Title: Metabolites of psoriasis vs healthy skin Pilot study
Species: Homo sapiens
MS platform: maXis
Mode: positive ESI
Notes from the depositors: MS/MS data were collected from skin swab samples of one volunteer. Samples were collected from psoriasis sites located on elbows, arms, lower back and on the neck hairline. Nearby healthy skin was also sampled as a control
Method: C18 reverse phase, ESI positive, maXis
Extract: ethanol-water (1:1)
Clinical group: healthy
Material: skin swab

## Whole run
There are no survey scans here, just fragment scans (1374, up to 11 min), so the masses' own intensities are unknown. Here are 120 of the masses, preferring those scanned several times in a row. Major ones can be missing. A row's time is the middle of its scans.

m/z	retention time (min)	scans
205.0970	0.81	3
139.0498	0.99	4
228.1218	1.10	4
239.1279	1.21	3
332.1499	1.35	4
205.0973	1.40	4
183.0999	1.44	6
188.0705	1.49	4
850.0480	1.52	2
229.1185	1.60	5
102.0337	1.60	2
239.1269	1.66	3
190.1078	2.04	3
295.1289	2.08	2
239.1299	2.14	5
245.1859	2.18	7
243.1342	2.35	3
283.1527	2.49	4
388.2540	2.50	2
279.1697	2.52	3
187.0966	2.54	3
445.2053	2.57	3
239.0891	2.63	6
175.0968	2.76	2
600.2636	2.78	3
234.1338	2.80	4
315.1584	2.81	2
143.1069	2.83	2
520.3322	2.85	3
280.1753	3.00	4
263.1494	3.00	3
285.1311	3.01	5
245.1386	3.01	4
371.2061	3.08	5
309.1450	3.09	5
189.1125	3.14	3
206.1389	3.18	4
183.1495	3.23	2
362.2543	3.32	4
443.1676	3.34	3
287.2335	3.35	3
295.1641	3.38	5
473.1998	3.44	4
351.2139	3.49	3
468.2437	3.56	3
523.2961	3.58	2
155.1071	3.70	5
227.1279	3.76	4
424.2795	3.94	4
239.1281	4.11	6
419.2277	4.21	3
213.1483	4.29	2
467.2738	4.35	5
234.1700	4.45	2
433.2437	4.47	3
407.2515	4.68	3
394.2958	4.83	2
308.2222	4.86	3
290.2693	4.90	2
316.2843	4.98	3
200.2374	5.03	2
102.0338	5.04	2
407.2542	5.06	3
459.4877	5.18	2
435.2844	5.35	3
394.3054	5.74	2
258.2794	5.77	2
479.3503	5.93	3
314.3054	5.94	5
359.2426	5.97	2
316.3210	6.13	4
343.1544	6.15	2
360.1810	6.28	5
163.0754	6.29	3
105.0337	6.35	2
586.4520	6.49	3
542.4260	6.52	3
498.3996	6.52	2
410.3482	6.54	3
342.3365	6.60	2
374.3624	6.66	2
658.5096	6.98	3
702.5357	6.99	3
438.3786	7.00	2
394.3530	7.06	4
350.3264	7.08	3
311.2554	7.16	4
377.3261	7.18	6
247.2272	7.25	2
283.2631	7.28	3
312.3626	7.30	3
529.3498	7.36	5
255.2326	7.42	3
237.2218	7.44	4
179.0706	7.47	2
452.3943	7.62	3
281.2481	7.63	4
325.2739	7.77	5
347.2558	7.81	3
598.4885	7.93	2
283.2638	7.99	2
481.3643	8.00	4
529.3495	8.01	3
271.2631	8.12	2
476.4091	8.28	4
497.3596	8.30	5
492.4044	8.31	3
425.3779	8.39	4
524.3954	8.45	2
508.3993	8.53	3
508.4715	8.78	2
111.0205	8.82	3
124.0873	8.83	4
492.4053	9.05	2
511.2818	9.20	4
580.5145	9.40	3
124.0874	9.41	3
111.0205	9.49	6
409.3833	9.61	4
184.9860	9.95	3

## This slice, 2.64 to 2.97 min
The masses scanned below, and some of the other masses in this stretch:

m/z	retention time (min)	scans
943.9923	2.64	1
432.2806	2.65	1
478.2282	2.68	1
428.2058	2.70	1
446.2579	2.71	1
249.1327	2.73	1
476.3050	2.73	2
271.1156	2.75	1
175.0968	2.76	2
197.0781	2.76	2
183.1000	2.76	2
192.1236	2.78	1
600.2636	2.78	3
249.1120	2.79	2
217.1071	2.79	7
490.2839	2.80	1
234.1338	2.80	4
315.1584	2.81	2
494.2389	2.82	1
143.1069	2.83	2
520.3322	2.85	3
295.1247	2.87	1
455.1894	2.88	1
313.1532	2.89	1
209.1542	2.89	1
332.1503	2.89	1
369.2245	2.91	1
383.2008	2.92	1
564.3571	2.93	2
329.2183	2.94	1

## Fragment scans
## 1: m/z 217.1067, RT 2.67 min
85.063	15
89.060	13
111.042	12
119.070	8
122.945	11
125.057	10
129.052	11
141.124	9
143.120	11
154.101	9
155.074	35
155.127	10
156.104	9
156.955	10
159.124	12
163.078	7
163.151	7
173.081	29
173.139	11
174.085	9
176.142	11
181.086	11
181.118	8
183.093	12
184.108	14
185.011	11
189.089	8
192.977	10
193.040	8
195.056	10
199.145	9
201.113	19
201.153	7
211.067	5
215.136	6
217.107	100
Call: Ion formula probably C10H17O5+. This scan alone may not settle the call.

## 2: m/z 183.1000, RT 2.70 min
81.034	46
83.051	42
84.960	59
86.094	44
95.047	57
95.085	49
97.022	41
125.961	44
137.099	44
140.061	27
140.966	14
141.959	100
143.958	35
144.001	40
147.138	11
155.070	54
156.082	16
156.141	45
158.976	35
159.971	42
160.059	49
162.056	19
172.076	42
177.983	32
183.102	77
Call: Fragments with one fitting formula: 155.070 C8H11O3+, 95.085 C7H11+, 81.034 C5H5O+.

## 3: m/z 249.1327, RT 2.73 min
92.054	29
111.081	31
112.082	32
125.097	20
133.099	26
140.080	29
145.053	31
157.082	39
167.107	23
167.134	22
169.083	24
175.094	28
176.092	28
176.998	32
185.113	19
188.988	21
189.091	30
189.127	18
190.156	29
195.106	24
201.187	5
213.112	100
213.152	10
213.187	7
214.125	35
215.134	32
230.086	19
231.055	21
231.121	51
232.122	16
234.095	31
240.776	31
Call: Ion formula probably C11H21O6+. This ion alone may not settle the call. Much of the strong signal is not assigned to this ion.

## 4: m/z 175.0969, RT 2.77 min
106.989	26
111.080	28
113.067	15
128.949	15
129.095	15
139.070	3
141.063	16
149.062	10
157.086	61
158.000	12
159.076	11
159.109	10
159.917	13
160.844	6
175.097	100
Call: C8H15O4+; most likely C8H14O4 as [M+H]+. No structure assigned.

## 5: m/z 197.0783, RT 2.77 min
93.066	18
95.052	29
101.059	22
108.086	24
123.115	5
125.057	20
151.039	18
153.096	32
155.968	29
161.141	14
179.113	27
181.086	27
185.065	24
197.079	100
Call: Comes out with scan 4, and the two masses fit one molecule, C8H14O4, as [M+H]+ there and [M+Na]+ here. That would make the ion C8H14NaO4+.

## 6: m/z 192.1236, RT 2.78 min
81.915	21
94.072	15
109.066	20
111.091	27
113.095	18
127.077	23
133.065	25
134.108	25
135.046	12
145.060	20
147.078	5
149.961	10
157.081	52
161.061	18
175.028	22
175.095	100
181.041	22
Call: Elutes with scan 4, and the two masses fit one molecule, C8H14O4, as [M+H]+ there and [M+NH4]+ here. The ion is then C8H18NO4+.

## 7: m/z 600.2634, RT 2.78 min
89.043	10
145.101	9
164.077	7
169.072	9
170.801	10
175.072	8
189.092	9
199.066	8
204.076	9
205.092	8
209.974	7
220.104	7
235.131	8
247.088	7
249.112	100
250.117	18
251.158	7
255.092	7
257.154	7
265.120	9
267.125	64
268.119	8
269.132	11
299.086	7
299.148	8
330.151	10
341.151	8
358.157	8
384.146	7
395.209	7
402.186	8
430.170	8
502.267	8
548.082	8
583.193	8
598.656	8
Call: Ion formula probably C28H42NO13+.
Peak formulas, by exact mass:
145.101 C11H13+
249.112 C14H17O4+
257.154 C17H21O2+
267.125 C17H17NO2+•
268.119 C13H18NO5+
299.148 C15H23O6+
430.170 C19H28NO10+ (C9H14O3 lost)

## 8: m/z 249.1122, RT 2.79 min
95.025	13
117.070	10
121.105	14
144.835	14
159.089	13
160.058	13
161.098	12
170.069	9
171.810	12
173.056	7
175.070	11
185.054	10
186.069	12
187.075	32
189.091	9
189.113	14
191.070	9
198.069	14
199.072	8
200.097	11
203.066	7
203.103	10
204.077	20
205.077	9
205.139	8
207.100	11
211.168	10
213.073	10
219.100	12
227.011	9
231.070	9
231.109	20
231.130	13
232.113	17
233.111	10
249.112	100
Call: Ion formula probably C14H17O4+. Possibly formed in the source.

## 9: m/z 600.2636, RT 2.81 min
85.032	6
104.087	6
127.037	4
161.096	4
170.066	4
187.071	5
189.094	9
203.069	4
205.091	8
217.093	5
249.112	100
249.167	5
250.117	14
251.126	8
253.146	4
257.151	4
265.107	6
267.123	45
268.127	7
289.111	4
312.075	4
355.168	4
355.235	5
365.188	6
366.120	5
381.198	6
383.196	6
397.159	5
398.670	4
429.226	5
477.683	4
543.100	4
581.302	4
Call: [M+NH4]+ of C28H38O13; probably Lyoniresinol 9'-glucoside, COc1cc(C2c3c(cc(OC)c(O)c3OC)CC(CO)C2COC2OC(CO)C(O)C(O)C2O)cc(OC)c1O or a near isomer.
Peak formulas, by exact mass:
161.096 C11H13O+
170.066 C4H12NO6+
249.112 C14H17O4+
265.107 C14H17O5+
267.123 C14H19O5+
366.120 C17H20NO8+
429.226 C25H33O6+ (C3H9NO7 lost)
Structure candidates for C28H38O13 [M+NH4]+, most likely first:
Lyoniresinol 9'-glucoside, COc1cc(C2c3c(cc(OC)c(O)c3OC)CC(CO)C2COC2OC(CO)C(O)C(O)C2O)cc(OC)c1O 0.32
Lyoniresinol 9-glucoside, COc1cc(C2c3c(cc(OC)c(O)c3OC)CC(COC3OC(CO)C(O)C(O)C3O)C2CO)cc(OC)c1O 0.11
COc1cc(C2c3c(cc(OC)c(OC)c3O)CC(COC3OC(CO)C(O)C(O)C3O)C2CO)cc(O)c1OC 0.04
something else 0.53

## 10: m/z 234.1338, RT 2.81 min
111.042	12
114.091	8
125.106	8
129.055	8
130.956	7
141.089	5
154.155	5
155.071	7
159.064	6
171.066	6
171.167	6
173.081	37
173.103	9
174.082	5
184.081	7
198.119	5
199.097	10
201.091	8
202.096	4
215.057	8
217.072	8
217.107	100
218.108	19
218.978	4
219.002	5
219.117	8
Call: Ion formula C10H20NO5+; adduct and structure open.
Peak formulas, by exact mass:
114.091 C6H12NO+ (C4H8O4 lost)
129.055 C6H9O3+ (C4H11NO2 lost)
155.071 C8H11O3+
171.066 C8H11O4+
173.081 C8H13O4+ (C2H7NO lost)
199.097 C10H15O4+ (H2O + NH3 lost)
217.107 C10H17O5+ (NH3 lost)

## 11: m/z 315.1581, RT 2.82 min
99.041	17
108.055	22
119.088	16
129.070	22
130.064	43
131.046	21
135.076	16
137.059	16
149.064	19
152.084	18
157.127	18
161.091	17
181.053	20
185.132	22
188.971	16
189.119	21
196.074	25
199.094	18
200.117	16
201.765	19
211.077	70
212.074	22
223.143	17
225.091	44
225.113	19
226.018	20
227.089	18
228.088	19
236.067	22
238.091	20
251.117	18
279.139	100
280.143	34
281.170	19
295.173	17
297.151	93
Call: Ion formula probably C19H23O4+. This scan alone may not settle the call.

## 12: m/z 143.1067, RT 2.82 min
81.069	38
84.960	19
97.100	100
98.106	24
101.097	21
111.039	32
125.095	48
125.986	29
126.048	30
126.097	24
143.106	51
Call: C8H15O2+; most likely C8H14O2 as [M+H]+. No structure assigned.

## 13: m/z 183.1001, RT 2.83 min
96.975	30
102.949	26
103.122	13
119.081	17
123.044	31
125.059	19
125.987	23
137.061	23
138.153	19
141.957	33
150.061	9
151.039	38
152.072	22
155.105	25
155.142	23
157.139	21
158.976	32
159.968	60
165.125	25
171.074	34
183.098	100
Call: Neutral losses: CO to 155.105. Fragments with one fitting formula: 123.044 C7H7O2+.

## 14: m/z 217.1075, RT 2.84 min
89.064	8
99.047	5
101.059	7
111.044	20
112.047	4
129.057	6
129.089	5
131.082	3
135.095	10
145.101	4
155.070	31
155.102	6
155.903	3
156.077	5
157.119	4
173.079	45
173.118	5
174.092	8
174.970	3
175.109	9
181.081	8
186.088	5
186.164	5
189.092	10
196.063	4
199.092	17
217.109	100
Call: Neutral losses: CO2 to 173.118. Fragments with one fitting formula: 156.077 C6H10N3O2+, 145.101 C11H13+, 111.044 C6H7O2+.

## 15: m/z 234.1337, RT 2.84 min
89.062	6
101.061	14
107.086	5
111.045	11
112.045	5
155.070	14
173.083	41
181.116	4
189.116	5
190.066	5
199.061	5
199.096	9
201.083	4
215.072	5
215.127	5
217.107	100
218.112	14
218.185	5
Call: Tentatively Lactone G (AA-DEG), O=C1CCCCC(=O)OCCOCCO1 (C10H16O5, [M+NH4]+). This scan alone may not settle the call.
Peak formulas, by exact mass:
107.086 C8H11+
155.070 C8H11O3+
199.096 C10H15O4+ (H2O + NH3 lost)
217.107 C10H17O5+ (NH3 lost)
Structure candidates for C10H16O5 [M+NH4]+, most likely first:
Lactone G (AA-DEG), O=C1CCCCC(=O)OCCOCCO1 0.60
6-(2-ethenoxyethoxy)-6-oxohexanoic acid, C=COCCOC(=O)CCCCC(=O)O 0.03
something else 0.37

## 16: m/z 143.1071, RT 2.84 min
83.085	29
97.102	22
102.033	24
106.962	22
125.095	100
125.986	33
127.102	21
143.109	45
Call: C8H15O2+; most likely C8H14O2 as [M+H]+. No structure assigned.
Peak formulas, by exact mass:
83.085 C6H11+ (C2H4O2 lost)
97.102 C7H13+ (CH2O2 lost)
125.095 C8H13O+ (H2O lost)
Structure candidates for C8H14O2 [M+H]+, most likely first:
CCCC1CCCC(=O)O1 0.23
6,7-dimethyloxepan-2-one, CC1CCCC(=O)OC1C 0.11
Cyclohexylacetic acid, O=C(O)CC1CCCCC1 0.10
gamma-Octanolactone, CCCCC1CCC(=O)O1 0.07
something else 0.49

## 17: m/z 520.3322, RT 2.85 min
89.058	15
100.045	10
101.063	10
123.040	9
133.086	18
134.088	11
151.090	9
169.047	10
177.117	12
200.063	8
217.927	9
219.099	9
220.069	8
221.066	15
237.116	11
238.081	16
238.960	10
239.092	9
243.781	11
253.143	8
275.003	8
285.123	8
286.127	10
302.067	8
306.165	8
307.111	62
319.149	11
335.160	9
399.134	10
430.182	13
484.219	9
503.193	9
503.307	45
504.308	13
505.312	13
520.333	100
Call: Ion formula probably C22H50NO12+. This spectrum alone may not be enough to confirm it.

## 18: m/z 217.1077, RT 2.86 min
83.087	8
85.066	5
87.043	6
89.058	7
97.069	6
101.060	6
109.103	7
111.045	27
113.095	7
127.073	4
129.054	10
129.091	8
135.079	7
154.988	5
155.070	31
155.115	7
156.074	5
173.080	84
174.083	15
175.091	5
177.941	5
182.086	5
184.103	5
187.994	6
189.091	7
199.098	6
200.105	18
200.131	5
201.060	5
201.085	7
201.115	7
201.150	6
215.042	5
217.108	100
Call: Ion formula probably C10H17O5+.
Peak formulas, by exact mass:
87.043 C4H7O2+ (C6H10O3 lost)
101.060 C5H9O2+ (C5H8O3 lost)
111.045 C6H7O2+ (C4H10O3 lost)
129.054 C6H9O3+ (C4H8O2 lost)
129.091 C7H13O2+ (C3H4O3 lost)
155.070 C8H11O3+ (C2H6O2 lost)
173.080 C8H13O4+ (C2H4O lost)
217.108 C10H17O5+ (precursor)

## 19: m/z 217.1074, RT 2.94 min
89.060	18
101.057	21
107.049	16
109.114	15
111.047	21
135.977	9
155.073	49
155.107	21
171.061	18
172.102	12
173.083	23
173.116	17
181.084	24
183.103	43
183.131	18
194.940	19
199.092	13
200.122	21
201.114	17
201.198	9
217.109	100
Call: Fragments with one fitting formula: 155.107 C9H15O2+, 89.060 C4H9O2+. Often a marker: 89.060 (polyethylene glycol unit); isomers are possible.

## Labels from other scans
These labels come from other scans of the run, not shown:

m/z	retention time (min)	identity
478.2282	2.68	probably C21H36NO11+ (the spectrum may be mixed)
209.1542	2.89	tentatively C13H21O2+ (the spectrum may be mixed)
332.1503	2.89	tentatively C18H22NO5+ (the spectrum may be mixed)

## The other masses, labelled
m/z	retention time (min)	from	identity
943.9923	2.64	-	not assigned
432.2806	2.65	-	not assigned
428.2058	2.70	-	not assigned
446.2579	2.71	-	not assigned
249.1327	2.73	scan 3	tentatively C11H21O6+ (the spectrum may be mixed)
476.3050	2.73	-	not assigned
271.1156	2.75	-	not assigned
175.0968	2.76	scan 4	probably C8H14O4 [M+H]+
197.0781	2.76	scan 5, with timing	probably [M+Na]+ of the molecule that gives 175.0968 (C8H14O4)
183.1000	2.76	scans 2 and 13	not assigned
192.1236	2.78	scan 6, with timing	probably [M+NH4]+ of the molecule that gives 175.0968 (C8H14O4)
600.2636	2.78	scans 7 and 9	likely Lyoniresinol 9'-glucoside or an isomer, C28H38O13 [M+NH4]+
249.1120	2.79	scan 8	tentatively C14H17O4+
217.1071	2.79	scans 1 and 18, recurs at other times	tentatively C10H17O5+ (perhaps background, or a peak's tail)
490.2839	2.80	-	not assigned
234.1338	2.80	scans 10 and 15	tentatively Lactone G (AA-DEG), C10H16O5 [M+NH4]+, usually a lab contaminant
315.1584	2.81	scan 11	tentatively C19H23O4+
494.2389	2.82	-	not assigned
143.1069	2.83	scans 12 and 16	probably C8H14O2 [M+H]+
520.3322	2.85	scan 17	tentatively C22H50NO12+
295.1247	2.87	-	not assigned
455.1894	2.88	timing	probably [2M+Na]+ of the molecule that gives 234.1338 (tentatively Lactone G (AA-DEG)), usually a lab contaminant
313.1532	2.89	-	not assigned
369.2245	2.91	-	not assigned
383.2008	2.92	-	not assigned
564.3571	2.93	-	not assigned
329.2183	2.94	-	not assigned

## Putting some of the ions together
- At 2.76 min, 3 masses probably come from one molecule, C8H14O4: 175.0968 [M+H]+, 197.0781 [M+Na]+ and 192.1236 [M+NH4]+.
- At 2.80 min, 2 masses probably come from one molecule, tentatively Lactone G (AA-DEG) (C10H16O5), usually a lab contaminant: 234.1338 [M+NH4]+ and 455.1894 [2M+Na]+.